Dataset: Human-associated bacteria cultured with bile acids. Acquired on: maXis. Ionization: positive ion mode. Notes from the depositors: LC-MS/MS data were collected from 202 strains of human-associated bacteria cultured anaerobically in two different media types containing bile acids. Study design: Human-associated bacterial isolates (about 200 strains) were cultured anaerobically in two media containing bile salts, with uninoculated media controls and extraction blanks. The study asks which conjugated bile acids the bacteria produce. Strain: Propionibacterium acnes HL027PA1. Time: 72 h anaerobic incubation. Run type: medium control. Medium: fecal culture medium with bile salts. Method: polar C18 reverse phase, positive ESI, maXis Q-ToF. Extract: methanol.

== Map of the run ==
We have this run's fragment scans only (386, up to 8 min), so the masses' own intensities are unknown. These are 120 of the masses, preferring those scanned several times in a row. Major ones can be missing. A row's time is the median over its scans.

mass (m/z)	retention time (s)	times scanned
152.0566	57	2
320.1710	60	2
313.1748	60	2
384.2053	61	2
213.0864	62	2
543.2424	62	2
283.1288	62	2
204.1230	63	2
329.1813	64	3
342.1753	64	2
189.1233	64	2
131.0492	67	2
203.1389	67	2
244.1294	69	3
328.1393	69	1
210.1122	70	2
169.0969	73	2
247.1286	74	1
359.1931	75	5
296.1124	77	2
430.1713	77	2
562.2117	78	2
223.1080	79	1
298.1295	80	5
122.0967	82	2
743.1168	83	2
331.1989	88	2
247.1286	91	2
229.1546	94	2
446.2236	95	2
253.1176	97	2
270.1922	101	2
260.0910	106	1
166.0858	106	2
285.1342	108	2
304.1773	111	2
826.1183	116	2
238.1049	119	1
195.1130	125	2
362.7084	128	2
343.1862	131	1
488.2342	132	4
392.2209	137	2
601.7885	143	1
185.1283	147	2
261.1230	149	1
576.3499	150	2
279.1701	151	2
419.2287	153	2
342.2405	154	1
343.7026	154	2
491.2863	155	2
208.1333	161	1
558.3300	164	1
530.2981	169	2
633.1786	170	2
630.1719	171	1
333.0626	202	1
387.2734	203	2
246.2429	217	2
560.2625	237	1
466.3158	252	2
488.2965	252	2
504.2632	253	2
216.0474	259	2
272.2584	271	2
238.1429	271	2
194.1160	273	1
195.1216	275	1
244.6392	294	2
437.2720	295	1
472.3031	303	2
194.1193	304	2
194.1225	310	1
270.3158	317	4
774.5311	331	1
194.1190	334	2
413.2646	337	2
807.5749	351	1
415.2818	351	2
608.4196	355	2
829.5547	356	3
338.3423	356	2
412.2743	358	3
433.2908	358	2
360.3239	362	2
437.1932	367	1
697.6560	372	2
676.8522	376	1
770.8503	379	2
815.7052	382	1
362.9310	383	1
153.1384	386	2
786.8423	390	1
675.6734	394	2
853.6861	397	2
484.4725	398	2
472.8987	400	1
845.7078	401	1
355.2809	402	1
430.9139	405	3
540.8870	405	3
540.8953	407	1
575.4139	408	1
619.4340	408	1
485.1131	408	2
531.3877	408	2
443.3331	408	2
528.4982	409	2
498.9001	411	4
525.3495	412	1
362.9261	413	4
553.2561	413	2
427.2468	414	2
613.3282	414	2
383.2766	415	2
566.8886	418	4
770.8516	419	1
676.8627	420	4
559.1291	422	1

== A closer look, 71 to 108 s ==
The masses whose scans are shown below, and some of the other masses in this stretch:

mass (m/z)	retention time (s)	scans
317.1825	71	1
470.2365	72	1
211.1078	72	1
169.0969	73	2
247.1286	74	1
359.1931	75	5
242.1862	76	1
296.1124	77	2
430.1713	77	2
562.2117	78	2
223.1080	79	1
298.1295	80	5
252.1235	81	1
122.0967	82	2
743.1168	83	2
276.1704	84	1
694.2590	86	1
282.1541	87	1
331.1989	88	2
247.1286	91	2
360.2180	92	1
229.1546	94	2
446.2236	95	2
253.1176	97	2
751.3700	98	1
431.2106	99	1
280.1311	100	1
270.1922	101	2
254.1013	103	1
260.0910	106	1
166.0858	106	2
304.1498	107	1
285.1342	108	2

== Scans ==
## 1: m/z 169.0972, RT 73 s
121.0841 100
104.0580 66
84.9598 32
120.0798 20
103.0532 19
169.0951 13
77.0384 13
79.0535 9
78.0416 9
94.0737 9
Ion formula probably C8H13N2O2+. Much of the strong signal is not assigned to this ion.

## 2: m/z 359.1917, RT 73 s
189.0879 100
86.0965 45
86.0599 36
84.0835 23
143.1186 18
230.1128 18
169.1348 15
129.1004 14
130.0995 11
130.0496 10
Ion formula probably C15H27N4O6+. This scan alone may not settle the call. Confidence 0.75.
Candidates for C15H26N4O6 [M+H]+, with the chance of each:
  CCC(C)C(NC(=O)CNC(=O)CNC(=O)C(C)NC(C)=O)C(=O)O (in silico): 8%
  COC(=O)C(C)NC(=O)C(C)NC(=O)C(C)NC(=O)C(C)NC(C)=O: 3%
  not listed: 89%

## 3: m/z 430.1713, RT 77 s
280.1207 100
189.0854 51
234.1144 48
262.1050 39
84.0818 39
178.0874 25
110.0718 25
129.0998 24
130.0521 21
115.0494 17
Ion formula C19H28NO10+; adduct and structure open. This scan alone may not settle the call.

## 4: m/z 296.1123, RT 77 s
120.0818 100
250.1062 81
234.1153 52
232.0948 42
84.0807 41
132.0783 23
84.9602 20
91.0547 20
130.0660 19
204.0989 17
Neutral losses: CH2O2 to 250.1062. Ion formula probably C14H18NO6+.

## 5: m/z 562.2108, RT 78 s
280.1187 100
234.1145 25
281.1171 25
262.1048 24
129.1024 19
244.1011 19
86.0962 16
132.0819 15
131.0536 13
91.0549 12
Ion formula probably C24H36NO14+. This scan alone may not settle the call. Confidence 0.72.

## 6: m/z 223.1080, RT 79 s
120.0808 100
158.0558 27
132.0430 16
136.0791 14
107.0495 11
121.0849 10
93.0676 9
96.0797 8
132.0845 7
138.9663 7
C11H15N2O3+; most likely C11H14N2O3 as [M+H]+. No structure assigned. Confidence 0.80.

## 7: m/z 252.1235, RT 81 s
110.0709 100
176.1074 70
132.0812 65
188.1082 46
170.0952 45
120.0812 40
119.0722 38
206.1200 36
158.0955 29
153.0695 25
Neutral losses: CH2O2 + H2O to 188.1082, C5H8O4 to 120.0812. C13H18NO4+; most likely C13H17NO4 as [M+H]+. No structure assigned. Confidence 0.82.
Candidates for C13H17NO4 [M+H]+, with the chance of each:
  Dimethachlor OXA, COCCN(C(=O)C(=O)O)c1c(C)cccc1C: 7%
  2-hydroxy-2-[4-(4-methylphenyl)morpholin-2-yl]acetic acid, Cc1ccc(N2CCOC(C(O)C(=O)O)C2)cc1: 3%
  not listed: 90%

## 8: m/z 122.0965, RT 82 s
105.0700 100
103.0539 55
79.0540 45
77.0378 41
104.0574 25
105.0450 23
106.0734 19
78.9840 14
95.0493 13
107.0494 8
Neutral losses: NH3 to 105.0700, C2H7N to 77.0378. Low-mass fragments fit 105.0700 C8H9+, 79.0540 C6H7+, 77.0378 C6H5+. Tentative formulas, best first: C8H12N+ 0.85. If right, neutral C8H11N, [M+H]+. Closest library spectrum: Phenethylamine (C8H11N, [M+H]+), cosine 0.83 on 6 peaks; too weak to name it.

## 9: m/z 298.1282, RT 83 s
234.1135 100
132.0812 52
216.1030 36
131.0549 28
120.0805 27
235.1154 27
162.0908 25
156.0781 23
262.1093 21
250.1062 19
C14H20NO6+; most likely C14H19NO6 as [M+H]+. No structure assigned. Confidence 0.88.
Candidates for C14H19NO6 [M+H]+, with the chance of each:
  O=C(O)C(Cc1ccccc1)NCC(=O)C(O)C(O)CO: 11%
  O=C(O)C(Cc1ccccc1)NCC1(O)OCC(O)C1O: 9%
  O=CC(NC(Cc1ccccc1)C(=O)O)C(O)C(O)CO (in silico): 5%
  not listed: 75%

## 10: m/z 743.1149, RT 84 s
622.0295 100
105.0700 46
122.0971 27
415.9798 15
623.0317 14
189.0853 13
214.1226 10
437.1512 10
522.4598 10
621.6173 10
Low-mass fragments fit 122.0971 C8H12N+, 105.0700 C8H9+.

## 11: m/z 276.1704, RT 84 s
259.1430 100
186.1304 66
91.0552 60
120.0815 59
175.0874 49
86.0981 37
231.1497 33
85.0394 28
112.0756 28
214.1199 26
Neutral losses: NH3 to 259.1430, CH3NO to 231.1497. C15H22N3O2+; most likely C15H21N3O2 as [M+H]+. No structure assigned.

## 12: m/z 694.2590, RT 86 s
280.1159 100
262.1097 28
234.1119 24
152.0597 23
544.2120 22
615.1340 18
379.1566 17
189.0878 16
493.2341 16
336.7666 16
Ion formula probably C29H44NO18+. This scan alone may not settle the call.

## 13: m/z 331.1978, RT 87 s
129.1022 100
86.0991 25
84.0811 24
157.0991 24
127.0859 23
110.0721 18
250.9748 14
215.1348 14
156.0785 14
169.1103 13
Ion formula probably C14H27N4O5+. Confidence 0.55.

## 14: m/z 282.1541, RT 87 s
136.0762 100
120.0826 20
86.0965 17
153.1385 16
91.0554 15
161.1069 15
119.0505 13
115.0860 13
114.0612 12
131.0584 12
Low-mass fragments fit 153.1385 C9H17N2+, 136.0762 C8H10NO+, 115.0860 C5H11N2O+, 86.0965 C5H12N+. Often a marker: 136.0762 (tyrosine immonium), 86.0965 (leucine or isoleucine immonium); isomers are possible.

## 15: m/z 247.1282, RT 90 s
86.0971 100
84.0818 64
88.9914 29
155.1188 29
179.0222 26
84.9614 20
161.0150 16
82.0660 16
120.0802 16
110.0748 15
Ion formula C10H19N2O5+; adduct and structure open. This scan alone may not settle the call.

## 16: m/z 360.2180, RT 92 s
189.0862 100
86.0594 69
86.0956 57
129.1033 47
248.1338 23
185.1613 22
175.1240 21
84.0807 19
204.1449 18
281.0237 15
Ion formula probably C21H30NO4+. This scan alone may not settle the call. Much of the strong signal is not assigned to this ion.

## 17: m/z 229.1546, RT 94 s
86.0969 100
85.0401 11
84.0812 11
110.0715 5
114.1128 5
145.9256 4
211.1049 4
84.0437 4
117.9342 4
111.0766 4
C11H21N2O3+; most likely C11H20N2O3 as [M+H]+. No structure assigned. Confidence 0.84.

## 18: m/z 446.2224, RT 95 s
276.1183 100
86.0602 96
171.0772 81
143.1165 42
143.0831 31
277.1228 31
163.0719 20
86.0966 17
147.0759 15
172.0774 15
C18H32N5O8+; most likely C18H31N5O8 as [M+H]+. No structure assigned. This scan alone may not settle the call. Confidence 0.81.

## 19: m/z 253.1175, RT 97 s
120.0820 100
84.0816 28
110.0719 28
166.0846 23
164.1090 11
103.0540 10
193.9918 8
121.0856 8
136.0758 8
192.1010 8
Ion formula C12H17N2O4+; adduct and structure open. This scan alone may not settle the call.

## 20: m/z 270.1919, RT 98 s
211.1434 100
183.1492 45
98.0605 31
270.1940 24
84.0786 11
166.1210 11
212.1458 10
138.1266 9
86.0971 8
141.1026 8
Tentatively cyclo(L-Leu-Arg), CC(C)CC1NC(=O)C(CCCNC(=N)N)NC1=O or a related isomer (C12H23N5O2, [M+H]+). Confidence 0.51. Likely class: Carboxylic acids and derivatives.
Candidates for C12H23N5O2 [M+H]+, with the chance of each:
  cyclo(L-Leu-Arg), CC(C)CC1NC(=O)C(CCCNC(=N)N)NC1=O: 44%
  CCC(C)C1NC(=O)C(CCCNC(=N)N)NC1=O (in silico): 7%
  not listed: 49%

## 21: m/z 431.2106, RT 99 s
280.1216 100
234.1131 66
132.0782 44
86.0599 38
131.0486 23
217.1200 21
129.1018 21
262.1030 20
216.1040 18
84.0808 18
Low-mass fragments fit 86.0599 C4H8NO+, 84.0808 C5H10N+. Often a marker: 84.0808 (lysine or pipecolate immonium); isomers are possible. Tentative formulas, best first: C22H31N4O3S+ 0.20.

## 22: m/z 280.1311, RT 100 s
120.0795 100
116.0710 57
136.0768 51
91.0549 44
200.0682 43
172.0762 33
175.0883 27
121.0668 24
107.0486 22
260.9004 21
Ion formula probably C13H18N3O4+. This scan alone may not settle the call.

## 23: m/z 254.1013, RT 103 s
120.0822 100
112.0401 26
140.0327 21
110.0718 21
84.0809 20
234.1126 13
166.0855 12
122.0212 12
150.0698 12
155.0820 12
Ion formula probably C12H16NO5+. This scan alone may not settle the call.

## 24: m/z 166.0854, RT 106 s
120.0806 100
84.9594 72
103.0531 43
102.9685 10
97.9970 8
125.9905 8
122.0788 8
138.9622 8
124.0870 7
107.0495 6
Neutral losses: CH2O2 to 120.0806. Ion formula probably C9H12NO2+. This scan alone may not settle the call.

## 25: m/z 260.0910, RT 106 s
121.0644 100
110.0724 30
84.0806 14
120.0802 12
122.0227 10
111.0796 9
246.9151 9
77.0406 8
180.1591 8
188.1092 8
Ion formula probably C14H14NO4+. Confidence 0.56.

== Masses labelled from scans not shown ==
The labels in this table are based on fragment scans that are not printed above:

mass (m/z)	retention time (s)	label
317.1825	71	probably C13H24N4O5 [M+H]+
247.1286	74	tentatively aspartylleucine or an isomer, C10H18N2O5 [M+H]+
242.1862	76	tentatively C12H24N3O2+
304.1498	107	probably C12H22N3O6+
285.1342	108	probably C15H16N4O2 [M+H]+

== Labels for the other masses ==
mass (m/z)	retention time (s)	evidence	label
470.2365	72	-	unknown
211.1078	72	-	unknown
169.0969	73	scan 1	tentatively C8H13N2O2+ (the spectrum may be mixed)
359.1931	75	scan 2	tentatively C15H27N4O6+
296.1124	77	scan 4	tentatively C14H18NO6+
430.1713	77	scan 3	probably C19H28NO10+
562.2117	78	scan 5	tentatively C24H36NO14+
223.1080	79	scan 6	probably C11H14N2O3 [M+H]+
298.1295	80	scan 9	probably C14H19NO6 [M+H]+
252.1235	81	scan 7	probably C13H17NO4 [M+H]+
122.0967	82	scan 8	unknown
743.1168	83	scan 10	unknown
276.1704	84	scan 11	probably C15H21N3O2 [M+H]+
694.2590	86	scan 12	tentatively C29H44NO18+
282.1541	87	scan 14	unknown
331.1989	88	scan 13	tentatively C14H27N4O5+
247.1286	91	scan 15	probably C10H19N2O5+
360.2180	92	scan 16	tentatively C21H30NO4+ (the spectrum may be mixed)
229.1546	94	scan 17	probably C11H20N2O3 [M+H]+
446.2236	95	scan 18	probably C18H31N5O8 [M+H]+
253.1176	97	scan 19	probably C12H17N2O4+
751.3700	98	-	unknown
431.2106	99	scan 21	unknown
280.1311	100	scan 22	tentatively C13H18N3O4+
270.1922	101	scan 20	tentatively cyclo(L-Leu-Arg) or an isomer, C12H23N5O2 [M+H]+
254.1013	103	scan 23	tentatively C12H16NO5+
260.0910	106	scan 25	tentatively C14H14NO4+
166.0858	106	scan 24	tentatively C9H12NO2+